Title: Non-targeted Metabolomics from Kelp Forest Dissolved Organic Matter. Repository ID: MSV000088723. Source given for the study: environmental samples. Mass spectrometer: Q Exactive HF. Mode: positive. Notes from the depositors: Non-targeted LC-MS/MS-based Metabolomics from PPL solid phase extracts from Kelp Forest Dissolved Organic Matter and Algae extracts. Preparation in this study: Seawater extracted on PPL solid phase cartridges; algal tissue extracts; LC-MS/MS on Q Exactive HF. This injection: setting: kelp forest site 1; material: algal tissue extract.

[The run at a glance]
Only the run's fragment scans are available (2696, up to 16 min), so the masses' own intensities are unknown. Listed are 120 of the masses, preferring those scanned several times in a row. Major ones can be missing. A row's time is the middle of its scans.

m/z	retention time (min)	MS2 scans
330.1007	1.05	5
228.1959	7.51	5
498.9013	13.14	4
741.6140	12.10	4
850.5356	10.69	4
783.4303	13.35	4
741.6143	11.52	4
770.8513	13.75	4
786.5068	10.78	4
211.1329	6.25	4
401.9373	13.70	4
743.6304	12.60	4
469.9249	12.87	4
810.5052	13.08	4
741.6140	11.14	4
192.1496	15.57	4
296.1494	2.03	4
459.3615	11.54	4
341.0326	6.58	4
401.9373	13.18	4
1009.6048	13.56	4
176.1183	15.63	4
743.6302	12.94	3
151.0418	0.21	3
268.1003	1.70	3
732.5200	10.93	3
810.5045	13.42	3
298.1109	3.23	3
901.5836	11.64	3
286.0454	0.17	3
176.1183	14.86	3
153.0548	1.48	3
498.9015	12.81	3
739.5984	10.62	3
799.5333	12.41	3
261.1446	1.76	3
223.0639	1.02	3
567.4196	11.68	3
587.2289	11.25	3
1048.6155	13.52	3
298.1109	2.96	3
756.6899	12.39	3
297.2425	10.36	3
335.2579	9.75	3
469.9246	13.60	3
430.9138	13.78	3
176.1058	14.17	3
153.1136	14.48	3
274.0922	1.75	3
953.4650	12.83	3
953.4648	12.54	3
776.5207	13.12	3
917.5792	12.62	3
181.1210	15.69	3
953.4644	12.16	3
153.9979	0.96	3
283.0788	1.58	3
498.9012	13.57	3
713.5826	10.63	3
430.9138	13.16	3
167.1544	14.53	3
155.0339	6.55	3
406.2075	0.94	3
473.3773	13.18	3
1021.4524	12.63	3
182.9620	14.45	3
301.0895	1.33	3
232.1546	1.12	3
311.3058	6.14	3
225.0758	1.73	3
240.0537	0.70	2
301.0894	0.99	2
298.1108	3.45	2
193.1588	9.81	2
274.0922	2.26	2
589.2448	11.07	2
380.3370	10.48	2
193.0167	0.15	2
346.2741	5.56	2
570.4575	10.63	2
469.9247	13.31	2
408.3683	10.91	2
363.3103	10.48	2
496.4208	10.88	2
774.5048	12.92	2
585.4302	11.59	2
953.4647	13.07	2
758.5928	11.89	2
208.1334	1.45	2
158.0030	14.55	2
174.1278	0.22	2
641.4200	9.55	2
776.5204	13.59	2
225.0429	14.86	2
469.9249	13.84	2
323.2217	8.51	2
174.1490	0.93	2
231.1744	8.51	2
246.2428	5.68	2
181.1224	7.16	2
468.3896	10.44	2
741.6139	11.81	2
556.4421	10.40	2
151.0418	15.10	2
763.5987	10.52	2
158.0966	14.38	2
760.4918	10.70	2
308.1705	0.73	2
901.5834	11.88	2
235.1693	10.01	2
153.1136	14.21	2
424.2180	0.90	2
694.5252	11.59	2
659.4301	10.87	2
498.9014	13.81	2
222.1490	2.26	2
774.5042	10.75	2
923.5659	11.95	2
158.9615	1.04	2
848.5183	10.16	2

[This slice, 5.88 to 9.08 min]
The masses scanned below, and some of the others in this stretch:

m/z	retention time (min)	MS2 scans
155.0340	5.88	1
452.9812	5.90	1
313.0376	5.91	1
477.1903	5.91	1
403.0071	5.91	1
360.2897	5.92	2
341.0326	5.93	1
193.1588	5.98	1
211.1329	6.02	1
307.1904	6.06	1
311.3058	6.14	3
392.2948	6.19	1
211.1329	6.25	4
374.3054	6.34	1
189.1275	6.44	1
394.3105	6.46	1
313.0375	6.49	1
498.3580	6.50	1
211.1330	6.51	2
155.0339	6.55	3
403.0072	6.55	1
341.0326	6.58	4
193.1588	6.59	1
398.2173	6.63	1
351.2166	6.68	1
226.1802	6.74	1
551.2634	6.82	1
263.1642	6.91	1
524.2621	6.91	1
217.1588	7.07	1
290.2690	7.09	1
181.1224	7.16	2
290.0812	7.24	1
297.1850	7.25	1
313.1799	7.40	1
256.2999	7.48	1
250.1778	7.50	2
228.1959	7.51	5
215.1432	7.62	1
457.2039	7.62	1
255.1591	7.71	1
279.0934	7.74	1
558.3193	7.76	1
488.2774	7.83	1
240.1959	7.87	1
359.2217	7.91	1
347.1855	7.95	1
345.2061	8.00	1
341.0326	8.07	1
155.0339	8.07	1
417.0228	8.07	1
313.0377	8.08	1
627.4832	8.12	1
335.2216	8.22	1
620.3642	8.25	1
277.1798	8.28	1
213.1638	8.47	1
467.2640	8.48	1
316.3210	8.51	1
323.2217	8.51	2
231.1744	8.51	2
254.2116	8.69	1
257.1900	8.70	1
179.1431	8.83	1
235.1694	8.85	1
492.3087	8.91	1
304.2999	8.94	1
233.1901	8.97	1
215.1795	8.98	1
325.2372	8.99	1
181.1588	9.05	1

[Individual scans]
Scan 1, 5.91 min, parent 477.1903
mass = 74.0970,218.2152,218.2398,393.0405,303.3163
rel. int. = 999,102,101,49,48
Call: Low-mass fragments fit 74.0970 C4H12N+. Formula candidates: C20H33N2O9S+, score 0.12.

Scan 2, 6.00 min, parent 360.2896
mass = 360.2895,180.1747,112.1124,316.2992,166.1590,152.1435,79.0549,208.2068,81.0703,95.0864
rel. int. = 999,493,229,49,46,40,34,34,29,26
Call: Composition C23H38NO2+; not identified further. Estimated probability 0.90.
Peak formulas, by exact mass: 79.0549 C6H7+; 81.0703 C6H9+; 95.0864 C7H11+; 112.1124 C7H14N+; 152.1435 C10H18N+; 166.1590 C11H20N+; 180.1747 C12H22N+; 208.2068 C14H26N+; 360.2895 C23H38NO2+ (precursor)

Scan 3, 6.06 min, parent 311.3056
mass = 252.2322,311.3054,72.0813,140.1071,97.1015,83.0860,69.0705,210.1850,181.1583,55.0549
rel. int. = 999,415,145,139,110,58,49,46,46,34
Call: Composition C19H39N2O+; not identified further. Estimated probability 1.00.
Peak formulas, by exact mass: 69.0705 C5H9+; 72.0813 C4H10N+; 83.0860 C6H11+; 97.1015 C7H13+; 140.1071 C8H14NO+; 181.1583 C12H21O+; 210.1850 C13H24NO+; 252.2322 C16H30NO+ loss of C3H9N; 311.3054 C19H39N2O+ (precursor)

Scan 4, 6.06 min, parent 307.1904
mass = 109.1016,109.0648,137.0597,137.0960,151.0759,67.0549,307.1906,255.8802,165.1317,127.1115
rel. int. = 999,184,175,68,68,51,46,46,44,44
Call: Composition C18H27O4+; not identified further. Estimated probability 0.99.
Peak formulas, by exact mass: 67.0549 C5H7+; 109.0648 C7H9O+; 109.1016 C8H13+; 127.1115 C8H15O+; 137.0597 C8H9O2+; 137.0960 C9H13O+; 151.0759 C9H11O2+; 307.1906 C18H27O4+ (precursor)

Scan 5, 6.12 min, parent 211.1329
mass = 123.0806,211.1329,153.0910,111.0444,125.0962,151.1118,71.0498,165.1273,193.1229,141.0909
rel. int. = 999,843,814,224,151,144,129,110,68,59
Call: Composition C12H19O3+; not identified further. Estimated probability 1.00.
Peak formulas, by exact mass: 71.0498 C4H7O+; 111.0444 C6H7O2+; 123.0806 C8H11O+ loss of C4H8O2; 125.0962 C8H13O+ loss of C4H6O2; 141.0909 C8H13O2+ loss of C4H6O; 151.1118 C10H15O+ loss of C2H4O2; 153.0910 C9H13O2+ loss of C3H6O; 165.1273 C11H17O+ loss of CH2O2; 193.1229 C12H17O2+ loss of H2O; 211.1329 C12H19O3+ (precursor)

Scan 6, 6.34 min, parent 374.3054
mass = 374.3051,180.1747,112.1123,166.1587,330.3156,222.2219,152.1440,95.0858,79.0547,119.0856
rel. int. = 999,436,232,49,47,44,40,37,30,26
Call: Ion formula probably C24H40NO2+. Estimated probability 0.75.
Peak formulas, by exact mass: 79.0547 C6H7+; 95.0858 C7H11+; 112.1123 C7H14N+; 119.0856 C9H11+; 152.1440 C10H18N+; 166.1587 C11H20N+; 180.1747 C12H22N+; 222.2219 C15H28N+; 330.3156 C23H40N+ loss of CO2; 374.3051 C24H40NO2+ (precursor)

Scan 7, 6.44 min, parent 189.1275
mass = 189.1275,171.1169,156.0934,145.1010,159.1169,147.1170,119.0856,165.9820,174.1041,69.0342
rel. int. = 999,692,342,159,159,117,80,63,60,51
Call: Composition C13H17O+; not identified further. Estimated probability 1.00.
Peak formulas, by exact mass: 69.0342 C4H5O+; 119.0856 C9H11+ loss of C4H6O; 145.1010 C11H13+ loss of C2H4O; 147.1170 C11H15+ loss of C2H2O; 156.0934 C12H12+•; 159.1169 C12H15+ loss of CH2O; 171.1169 C13H15+ loss of H2O; 189.1275 C13H17O+ (precursor)

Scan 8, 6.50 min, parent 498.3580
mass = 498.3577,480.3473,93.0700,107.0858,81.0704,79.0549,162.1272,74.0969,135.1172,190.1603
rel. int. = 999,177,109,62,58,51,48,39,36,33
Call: Composition C31H48NO4+; not identified further. Estimated probability 0.99.
Peak formulas, by exact mass: 74.0969 C4H12N+; 79.0549 C6H7+; 81.0704 C6H9+; 93.0700 C7H9+; 107.0858 C8H11+; 135.1172 C10H15+; 190.1603 C13H20N+; 480.3473 C31H46NO3+ loss of H2O; 498.3577 C31H48NO4+ (precursor)

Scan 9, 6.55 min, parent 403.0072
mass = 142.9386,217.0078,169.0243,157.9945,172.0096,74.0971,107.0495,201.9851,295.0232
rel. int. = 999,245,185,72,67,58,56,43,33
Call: Low-mass fragments fit 107.0495 C7H7O+, 74.0971 C4H12N+.

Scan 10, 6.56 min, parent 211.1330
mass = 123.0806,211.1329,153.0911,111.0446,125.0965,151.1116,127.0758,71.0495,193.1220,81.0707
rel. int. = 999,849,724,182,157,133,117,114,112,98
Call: Composition C12H19O3+; not identified further. Estimated probability 1.00.
Peak formulas, by exact mass: 71.0495 C4H7O+; 81.0707 C6H9+; 111.0446 C6H7O2+; 123.0806 C8H11O+ loss of C4H8O2; 125.0965 C8H13O+ loss of C4H6O2; 127.0758 C7H11O2+ loss of C5H8O; 151.1116 C10H15O+ loss of C2H4O2; 153.0911 C9H13O2+ loss of C3H6O; 193.1220 C12H17O2+ loss of H2O; 211.1329 C12H19O3+ (precursor)

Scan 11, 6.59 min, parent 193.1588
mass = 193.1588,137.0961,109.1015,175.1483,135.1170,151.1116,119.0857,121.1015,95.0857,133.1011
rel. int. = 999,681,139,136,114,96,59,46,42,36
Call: C13H21O+; most likely C13H20O as [M+H]+. No structure assigned. Estimated probability 0.80.
Ranked candidates for C13H20O [M+H]+: Ionone, CC(=O)C=CC1C(C)=CCCC1(C)C: 0.42; 3,5,5-trimethyl-6-(2-methylprop-1-enyl)cyclohex-3-en-1-one, CC(C)=CC1C(=O)CC(C)=CC1(C)C: 0.04; not listed: 0.54
Peak formulas, by exact mass: 95.0857 C7H11+ loss of C6H10O; 109.1015 C8H13+ loss of C5H8O; 119.0857 C9H11+ loss of C4H10O; 121.1015 C9H13+ loss of C4H8O; 133.1011 C10H13+ loss of C3H8O; 135.1170 C10H15+ loss of C3H6O; 137.0961 C9H13O+ loss of C4H8; 151.1116 C10H15O+ loss of C3H6; 175.1483 C13H19+ loss of H2O; 193.1588 C13H21O+ (precursor)

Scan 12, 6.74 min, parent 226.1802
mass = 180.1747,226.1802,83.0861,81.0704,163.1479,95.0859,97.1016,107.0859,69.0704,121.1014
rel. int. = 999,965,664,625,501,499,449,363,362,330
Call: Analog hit: FA 13:1;O2 | [M+H-H2O]+ | delta -0.9840 | +HN -O. That gives C13H24NO2+. Suggests O replaced by NH (such as acid to amide). Treat the relationship as a lead only.
Peak formulas, by exact mass: 69.0704 C5H9+; 81.0704 C6H9+; 83.0861 C6H11+; 95.0859 C7H11+; 97.1016 C7H13+; 107.0859 C8H11+; 121.1014 C9H13+; 163.1479 C12H19+ loss of CH5NO2; 180.1747 C12H22N+ loss of CH2O2; 226.1802 C13H24NO2+ (precursor)

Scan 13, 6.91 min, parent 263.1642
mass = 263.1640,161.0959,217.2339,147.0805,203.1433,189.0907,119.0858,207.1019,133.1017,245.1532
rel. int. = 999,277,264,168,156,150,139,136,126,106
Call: Composition C16H23O3+; not identified further. Estimated probability 1.00.
Peak formulas, by exact mass: 119.0858 C9H11+; 133.1017 C10H13+; 147.0805 C10H11O+; 161.0959 C11H13O+; 189.0907 C12H13O2+ loss of C4H10O; 203.1433 C14H19O+ loss of C2H4O2; 207.1019 C12H15O3+ loss of C4H8; 263.1640 C16H23O3+ (precursor)

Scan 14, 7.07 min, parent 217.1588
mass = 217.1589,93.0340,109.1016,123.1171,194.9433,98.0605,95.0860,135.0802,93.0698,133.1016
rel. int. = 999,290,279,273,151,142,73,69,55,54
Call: Composition C15H21O+; not identified further. Estimated probability 0.99.
Peak formulas, by exact mass: 93.0340 C6H5O+; 93.0698 C7H9+; 95.0860 C7H11+; 109.1016 C8H13+; 123.1171 C9H15+ loss of C6H6O; 133.1016 C10H13+ loss of C5H8O; 135.0802 C9H11O+ loss of C6H10; 217.1589 C15H21O+ (precursor)

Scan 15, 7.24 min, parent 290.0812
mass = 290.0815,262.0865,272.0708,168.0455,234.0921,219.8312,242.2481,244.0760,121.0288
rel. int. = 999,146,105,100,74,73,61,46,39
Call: Composition C18H12NO3+; not identified further. Estimated probability 1.00.
Peak formulas, by exact mass: 121.0288 C7H5O2+; 168.0455 C11H6NO+; 234.0921 C16H12NO+ loss of C2O2; 244.0760 C17H10NO+ loss of CH2O2; 262.0865 C17H12NO2+ loss of CO; 272.0708 C18H10NO2+ loss of H2O; 290.0815 C18H12NO3+ (precursor)

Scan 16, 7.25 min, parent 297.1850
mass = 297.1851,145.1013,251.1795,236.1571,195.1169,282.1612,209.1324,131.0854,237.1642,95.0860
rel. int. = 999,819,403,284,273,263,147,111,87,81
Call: Composition C20H25O2+; not identified further. Estimated probability 1.00.
Peak formulas, by exact mass: 95.0860 C7H11+; 131.0854 C10H11+; 145.1013 C11H13+; 195.1169 C15H15+; 209.1324 C16H17+ loss of C4H8O2; 236.1571 C18H20+•; 237.1642 C18H21+ loss of C2H4O2; 251.1795 C19H23+ loss of CH2O2; 297.1851 C20H25O2+ (precursor)

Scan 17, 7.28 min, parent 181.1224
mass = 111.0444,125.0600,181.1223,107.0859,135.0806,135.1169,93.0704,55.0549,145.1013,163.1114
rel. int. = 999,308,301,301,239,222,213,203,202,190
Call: C11H17O2+; most likely C11H16O2 as [M+H]+. No structure assigned. Estimated probability 0.85.
Peak formulas, by exact mass: 55.0549 C4H7+; 93.0704 C7H9+ loss of C4H8O2; 107.0859 C8H11+ loss of C3H6O2; 111.0444 C6H7O2+ loss of C5H10; 125.0600 C7H9O2+ loss of C4H8; 135.0806 C9H11O+ loss of C2H6O; 135.1169 C10H15+ loss of CH2O2; 145.1013 C11H13+ loss of 2 H2O; 163.1114 C11H15O+ loss of H2O; 181.1223 C11H17O2+ (precursor)

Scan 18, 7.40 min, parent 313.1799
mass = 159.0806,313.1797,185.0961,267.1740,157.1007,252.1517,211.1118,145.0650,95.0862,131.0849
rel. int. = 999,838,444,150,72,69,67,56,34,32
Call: Composition C20H25O3+; not identified further. Estimated probability 1.00. Likely class: Prenol lipids.
Peak formulas, by exact mass: 145.0650 C10H9O+; 157.1007 C12H13+; 159.0806 C11H11O+; 185.0961 C13H13O+; 211.1118 C15H15O+; 313.1797 C20H25O3+ (precursor)

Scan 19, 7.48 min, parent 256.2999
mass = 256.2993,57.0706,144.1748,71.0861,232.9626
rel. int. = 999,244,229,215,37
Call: Composition C17H38N+; not identified further. Estimated probability 1.00. Likely class: Organonitrogen compounds.
Peak formulas, by exact mass: 57.0706 C4H9+; 71.0861 C5H11+; 144.1748 C9H22N+; 256.2993 C17H38N+ (precursor)

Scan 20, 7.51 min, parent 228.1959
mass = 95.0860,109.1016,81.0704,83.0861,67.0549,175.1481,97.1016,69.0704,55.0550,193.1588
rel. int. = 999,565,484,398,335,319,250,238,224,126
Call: Composition C13H26NO2+; not identified further. Estimated probability 1.00.
Peak formulas, by exact mass: 55.0550 C4H7+; 67.0549 C5H7+; 69.0704 C5H9+; 81.0704 C6H9+; 83.0861 C6H11+; 95.0860 C7H11+; 97.1016 C7H13+; 109.1016 C8H13+; 175.1481 C13H19+ loss of 2 H2O + NH3; 193.1588 C13H21O+ loss of H2O + NH3

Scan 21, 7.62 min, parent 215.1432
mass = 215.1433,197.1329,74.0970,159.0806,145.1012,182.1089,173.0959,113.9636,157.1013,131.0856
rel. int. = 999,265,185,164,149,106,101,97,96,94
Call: Composition C15H19O+; not identified further. Estimated probability 1.00.
Peak formulas, by exact mass: 131.0856 C10H11+ loss of C5H8O; 145.1012 C11H13+ loss of C4H6O; 157.1013 C12H13+ loss of C3H6O; 159.0806 C11H11O+ loss of C4H8; 173.0959 C12H13O+ loss of C3H6; 182.1089 C14H14+•; 197.1329 C15H17+ loss of H2O; 215.1433 C15H19O+ (precursor)

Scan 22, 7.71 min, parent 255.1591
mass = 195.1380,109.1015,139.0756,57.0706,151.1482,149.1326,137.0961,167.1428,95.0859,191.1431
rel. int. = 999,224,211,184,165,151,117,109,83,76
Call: C14H23O4+; most likely C14H22O4 as [M+H]+. No structure assigned. Estimated probability 0.91.
Peak formulas, by exact mass: 57.0706 C4H9+; 95.0859 C7H11+; 109.1015 C8H13+; 137.0961 C9H13O+; 139.0756 C8H11O2+; 149.1326 C11H17+; 151.1482 C11H19+; 167.1428 C11H19O+ loss of C3H4O3; 191.1431 C13H19O+ loss of CH2O2 + H2O; 195.1380 C12H19O2+ loss of C2H4O2

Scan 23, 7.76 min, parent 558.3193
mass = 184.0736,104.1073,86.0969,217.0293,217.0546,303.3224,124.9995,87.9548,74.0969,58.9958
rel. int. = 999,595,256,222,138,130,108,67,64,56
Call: A weak lead: LPC 20:5;O, C28H48NO8P, [M+H]+. Estimated probability 0.65.
Peak formulas, by exact mass: 74.0969 C4H12N+; 86.0969 C5H12N+; 104.1073 C5H14NO+; 124.9995 C2H6O4P+; 184.0736 C5H15NO4P+

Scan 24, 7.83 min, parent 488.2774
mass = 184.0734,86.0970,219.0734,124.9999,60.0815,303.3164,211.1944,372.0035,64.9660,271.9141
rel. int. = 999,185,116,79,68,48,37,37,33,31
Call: C24H43NO7P+; most likely C24H42NO7P as [M+H]+. No structure assigned. Estimated probability 0.70. Likely class: Glycerophospholipids.
Peak formulas, by exact mass: 60.0815 C3H10N+; 86.0970 C5H12N+; 124.9999 C2H6O4P+; 184.0734 C5H15NO4P+

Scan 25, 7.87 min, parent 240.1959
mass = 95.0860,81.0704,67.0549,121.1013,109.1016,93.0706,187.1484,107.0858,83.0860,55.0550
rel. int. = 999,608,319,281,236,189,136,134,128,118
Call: Composition C14H26NO2+; not identified further. Estimated probability 0.99.
Peak formulas, by exact mass: 55.0550 C4H7+; 67.0549 C5H7+; 81.0704 C6H9+; 83.0860 C6H11+; 93.0706 C7H9+; 95.0860 C7H11+; 107.0858 C8H11+; 109.1016 C8H13+; 121.1013 C9H13+; 187.1484 C14H19+ loss of 2 H2O + NH3

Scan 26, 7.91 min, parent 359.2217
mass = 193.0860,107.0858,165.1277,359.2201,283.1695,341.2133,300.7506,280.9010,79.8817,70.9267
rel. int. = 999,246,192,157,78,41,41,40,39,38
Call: Composition C22H31O4+; not identified further. Estimated probability 1.00.
Peak formulas, by exact mass: 107.0858 C8H11+; 165.1277 C11H17O+; 193.0860 C11H13O3+; 283.1695 C19H23O2+ loss of C3H8O2; 341.2133 C22H29O3+ loss of H2O; 359.2201 C22H31O4+ (precursor)

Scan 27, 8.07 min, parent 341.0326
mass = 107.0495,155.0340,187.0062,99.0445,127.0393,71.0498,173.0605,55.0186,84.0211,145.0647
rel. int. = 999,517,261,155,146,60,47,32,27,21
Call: Ion formula probably C14H13O8S+. Estimated probability 0.65.
Ranked candidates for C14H12O8S [M+H]+: O=C(O)c1cc(CCc2ccc(OS(=O)(=O)O)cc2)cc(=O)o1 (in silico): 0.07; O=C(Cc1ccc(OS(=O)(=O)O)cc1)c1c(O)cc(O)cc1O (in silico): 0.04; not listed: 0.89
Peak formulas, by exact mass: 71.0498 C4H7O+; 99.0445 C5H7O2+; 107.0495 C7H7O+; 127.0393 C6H7O3+; 155.0340 C7H7O4+; 173.0605 C11H9O2+; 187.0062 C7H7O4S+

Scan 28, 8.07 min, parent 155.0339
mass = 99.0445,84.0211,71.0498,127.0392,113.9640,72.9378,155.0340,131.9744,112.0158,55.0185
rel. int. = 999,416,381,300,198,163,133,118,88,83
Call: Composition C7H7O4+; not identified further. Estimated probability 1.00.
Peak formulas, by exact mass: 55.0185 C3H3O+; 71.0498 C4H7O+ loss of C3O3; 99.0445 C5H7O2+ loss of C2O2; 127.0392 C6H7O3+ loss of CO; 155.0340 C7H7O4+ (precursor)

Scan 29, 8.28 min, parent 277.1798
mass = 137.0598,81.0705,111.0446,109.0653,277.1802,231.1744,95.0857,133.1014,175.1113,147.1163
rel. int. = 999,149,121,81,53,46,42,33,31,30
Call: Composition C17H25O3+; not identified further. Estimated probability 1.00.
Peak formulas, by exact mass: 81.0705 C6H9+; 95.0857 C7H11+; 109.0653 C7H9O+; 111.0446 C6H7O2+; 137.0598 C8H9O2+; 231.1744 C16H23O+ loss of CH2O2; 277.1802 C17H25O3+ (precursor)

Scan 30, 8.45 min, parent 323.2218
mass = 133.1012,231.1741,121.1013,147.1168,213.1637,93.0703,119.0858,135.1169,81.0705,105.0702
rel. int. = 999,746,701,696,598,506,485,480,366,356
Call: Composition C19H31O4+; not identified further. Estimated probability 1.00.
Peak formulas, by exact mass: 81.0705 C6H9+; 93.0703 C7H9+; 105.0702 C8H9+; 119.0858 C9H11+; 121.1013 C9H13+; 133.1012 C10H13+; 135.1169 C10H15+; 147.1168 C11H15+; 213.1637 C16H21+

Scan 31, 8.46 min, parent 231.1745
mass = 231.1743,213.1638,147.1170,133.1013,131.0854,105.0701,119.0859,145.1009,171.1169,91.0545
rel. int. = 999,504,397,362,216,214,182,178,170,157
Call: Level 3: related to the [M+H-2H2O]+ ion of 5-hydroxyculmorin, CC1(C)C(O)CCC2(C)C3C(O)CC2(C)C(O)C31, with +C (+12.0000 Da). That gives C16H23O+. The formula is firmer than the structure.
Peak formulas, by exact mass: 91.0545 C7H7+; 105.0701 C8H9+; 119.0859 C9H11+; 131.0854 C10H11+; 133.1013 C10H13+ loss of C6H10O; 145.1009 C11H13+ loss of C5H10O; 147.1170 C11H15+ loss of C5H8O; 171.1169 C13H15+ loss of C3H8O; 213.1638 C16H21+ loss of H2O; 231.1743 C16H23O+ (precursor)

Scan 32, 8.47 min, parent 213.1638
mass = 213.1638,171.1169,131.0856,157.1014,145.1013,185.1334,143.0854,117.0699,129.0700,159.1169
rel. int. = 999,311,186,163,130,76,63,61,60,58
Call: Composition C16H21+; not identified further. Estimated probability 1.00.
Peak formulas, by exact mass: 117.0699 C9H9+ loss of C7H12; 129.0700 C10H9+ loss of C6H12; 131.0856 C10H11+ loss of C6H10; 143.0854 C11H11+ loss of C5H10; 145.1013 C11H13+ loss of C5H8; 157.1014 C12H13+ loss of C4H8; 159.1169 C12H15+ loss of C4H6; 171.1169 C13H15+ loss of C3H6; 185.1334 C14H17+ loss of C2H4; 213.1638 C16H21+ (precursor)

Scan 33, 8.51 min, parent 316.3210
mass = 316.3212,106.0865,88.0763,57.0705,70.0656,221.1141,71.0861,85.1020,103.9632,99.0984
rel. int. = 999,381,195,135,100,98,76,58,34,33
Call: Composition C19H42NO2+; not identified further. Estimated probability 1.00.
Peak formulas, by exact mass: 57.0705 C4H9+; 71.0861 C5H11+; 85.1020 C6H13+; 316.3212 C19H42NO2+ (precursor)

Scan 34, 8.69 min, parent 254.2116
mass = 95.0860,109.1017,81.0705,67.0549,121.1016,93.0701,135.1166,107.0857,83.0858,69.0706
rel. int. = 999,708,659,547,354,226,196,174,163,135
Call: Composition C15H28NO2+; not identified further. Estimated probability 1.00.
Peak formulas, by exact mass: 67.0549 C5H7+; 69.0706 C5H9+; 81.0705 C6H9+; 83.0858 C6H11+; 93.0701 C7H9+; 95.0860 C7H11+; 107.0857 C8H11+; 109.1017 C8H13+; 121.1016 C9H13+; 135.1166 C10H15+

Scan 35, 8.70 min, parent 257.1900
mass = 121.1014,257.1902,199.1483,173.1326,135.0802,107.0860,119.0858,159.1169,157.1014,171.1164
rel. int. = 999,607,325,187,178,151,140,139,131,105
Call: Composition C18H25O+; not identified further. Estimated probability 1.00.
Peak formulas, by exact mass: 107.0860 C8H11+; 119.0858 C9H11+; 121.1014 C9H13+; 135.0802 C9H11O+; 157.1014 C12H13+; 159.1169 C12H15+ loss of C6H10O; 171.1164 C13H15+ loss of C5H10O; 173.1326 C13H17+ loss of C5H8O; 199.1483 C15H19+ loss of C3H6O; 257.1902 C18H25O+ (precursor)

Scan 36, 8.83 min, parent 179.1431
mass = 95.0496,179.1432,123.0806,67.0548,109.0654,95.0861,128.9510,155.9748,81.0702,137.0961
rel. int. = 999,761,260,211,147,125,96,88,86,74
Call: Composition C12H19O+; not identified further. Estimated probability 1.00.
Peak formulas, by exact mass: 67.0548 C5H7+; 81.0702 C6H9+ loss of C6H10O; 95.0496 C6H7O+ loss of C6H12; 95.0861 C7H11+ loss of C5H8O; 109.0654 C7H9O+ loss of C5H10; 123.0806 C8H11O+ loss of C4H8; 137.0961 C9H13O+ loss of C3H6; 179.1432 C12H19O+ (precursor)

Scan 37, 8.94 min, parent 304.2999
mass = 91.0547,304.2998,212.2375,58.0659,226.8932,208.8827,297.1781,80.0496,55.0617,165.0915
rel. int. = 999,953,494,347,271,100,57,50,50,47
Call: [M]+ of C21H38N: Benzododecinium, CCCCCCCCCCCC[N+](C)(C)Cc1ccccc1, or an isomer much like it. Estimated probability 0.97. Likely class: Benzene and substituted derivatives.
Peak formulas, by exact mass: 58.0659 C3H8N+; 80.0496 C5H6N+; 91.0547 C7H7+; 212.2375 C14H30N+ loss of C7H8; 304.2998 C21H38N+ (precursor)

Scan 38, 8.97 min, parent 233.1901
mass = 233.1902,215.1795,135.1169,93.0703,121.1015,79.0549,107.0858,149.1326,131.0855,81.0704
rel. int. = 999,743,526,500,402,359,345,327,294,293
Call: Composition C16H25O+; not identified further. Estimated probability 1.00.
Peak formulas, by exact mass: 79.0549 C6H7+; 81.0704 C6H9+; 93.0703 C7H9+; 107.0858 C8H11+; 121.1015 C9H13+; 131.0855 C10H11+; 135.1169 C10H15+ loss of C6H10O; 149.1326 C11H17+ loss of C5H8O; 215.1795 C16H23+ loss of H2O; 233.1902 C16H25O+ (precursor)

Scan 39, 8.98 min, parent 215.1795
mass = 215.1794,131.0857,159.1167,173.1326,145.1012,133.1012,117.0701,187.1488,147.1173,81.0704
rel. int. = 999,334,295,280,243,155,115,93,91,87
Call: Composition C16H23+; not identified further. Estimated probability 1.00.
Peak formulas, by exact mass: 81.0704 C6H9+; 117.0701 C9H9+ loss of C7H14; 131.0857 C10H11+ loss of C6H12; 133.1012 C10H13+ loss of C6H10; 145.1012 C11H13+ loss of C5H10; 147.1173 C11H15+ loss of C5H8; 159.1167 C12H15+ loss of C4H8; 173.1326 C13H17+ loss of C3H6; 187.1488 C14H19+ loss of C2H4; 215.1794 C16H23+ (precursor)

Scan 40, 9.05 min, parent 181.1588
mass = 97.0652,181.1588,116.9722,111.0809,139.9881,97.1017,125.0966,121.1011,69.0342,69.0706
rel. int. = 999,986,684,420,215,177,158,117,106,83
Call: Composition C12H21O+; not identified further. Estimated probability 1.00.
Peak formulas, by exact mass: 69.0342 C4H5O+; 69.0706 C5H9+; 97.0652 C6H9O+ loss of C6H12; 97.1017 C7H13+ loss of C5H8O; 111.0809 C7H11O+ loss of C5H10; 121.1011 C9H13+ loss of C3H8O; 125.0966 C8H13O+ loss of C4H8; 181.1588 C12H21O+ (precursor)

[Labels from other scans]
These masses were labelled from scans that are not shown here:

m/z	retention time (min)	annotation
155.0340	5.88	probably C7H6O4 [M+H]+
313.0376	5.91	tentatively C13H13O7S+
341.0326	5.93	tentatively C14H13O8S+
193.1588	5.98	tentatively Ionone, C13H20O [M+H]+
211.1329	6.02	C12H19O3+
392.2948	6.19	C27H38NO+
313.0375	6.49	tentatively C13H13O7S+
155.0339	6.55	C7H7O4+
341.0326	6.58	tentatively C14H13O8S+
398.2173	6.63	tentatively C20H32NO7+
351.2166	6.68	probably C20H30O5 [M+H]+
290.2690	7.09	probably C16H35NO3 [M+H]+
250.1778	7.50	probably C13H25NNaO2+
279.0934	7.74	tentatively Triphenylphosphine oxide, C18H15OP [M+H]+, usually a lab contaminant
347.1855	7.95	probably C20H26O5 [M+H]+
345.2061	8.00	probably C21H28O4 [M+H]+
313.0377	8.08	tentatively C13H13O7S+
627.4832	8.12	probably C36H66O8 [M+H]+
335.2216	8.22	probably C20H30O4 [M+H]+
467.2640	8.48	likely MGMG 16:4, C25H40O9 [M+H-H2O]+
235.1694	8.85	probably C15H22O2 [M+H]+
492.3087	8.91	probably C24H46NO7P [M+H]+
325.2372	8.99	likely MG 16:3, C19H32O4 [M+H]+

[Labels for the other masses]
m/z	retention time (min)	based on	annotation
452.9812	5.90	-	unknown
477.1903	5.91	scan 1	unknown
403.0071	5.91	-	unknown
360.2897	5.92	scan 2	C23H38NO2+
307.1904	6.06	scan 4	C18H27O4+
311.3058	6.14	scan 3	C19H39N2O+
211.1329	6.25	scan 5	C12H19O3+
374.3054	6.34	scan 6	tentatively C24H40NO2+
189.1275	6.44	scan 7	C13H17O+
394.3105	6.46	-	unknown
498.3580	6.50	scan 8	C31H48NO4+
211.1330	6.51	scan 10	C12H19O3+
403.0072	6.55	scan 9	unknown
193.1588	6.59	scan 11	probably C13H20O [M+H]+
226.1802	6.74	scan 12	C13H24NO2+
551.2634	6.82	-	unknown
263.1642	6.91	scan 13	C16H23O3+
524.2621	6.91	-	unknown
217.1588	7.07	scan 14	C15H21O+
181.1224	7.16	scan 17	probably C11H16O2 [M+H]+
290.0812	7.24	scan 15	C18H12NO3+
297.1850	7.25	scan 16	C20H25O2+
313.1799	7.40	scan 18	C20H25O3+
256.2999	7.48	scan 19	C17H38N+
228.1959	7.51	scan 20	C13H26NO2+
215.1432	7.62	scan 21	C15H19O+
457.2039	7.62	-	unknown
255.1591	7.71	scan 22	probably C14H22O4 [M+H]+
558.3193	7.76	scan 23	tentatively LPC 20:5;O, C28H48NO8P [M+H]+
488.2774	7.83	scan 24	probably C24H42NO7P [M+H]+
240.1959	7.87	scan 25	C14H26NO2+
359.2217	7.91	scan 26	C22H31O4+
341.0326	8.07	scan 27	tentatively C14H13O8S+
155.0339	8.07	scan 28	C7H7O4+
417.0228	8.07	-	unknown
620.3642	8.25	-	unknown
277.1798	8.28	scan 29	C17H25O3+
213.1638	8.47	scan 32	C16H21+
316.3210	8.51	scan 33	C19H42NO2+
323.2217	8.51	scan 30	C19H31O4+
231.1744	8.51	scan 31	C16H23O+
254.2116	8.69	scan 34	C15H28NO2+
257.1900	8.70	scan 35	C18H25O+
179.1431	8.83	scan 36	C12H19O+
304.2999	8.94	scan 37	Benzododecinium or an isomer, C21H38N [M]+, usually a lab contaminant
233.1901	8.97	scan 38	C16H25O+
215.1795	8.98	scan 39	C16H23+
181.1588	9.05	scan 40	C12H21O+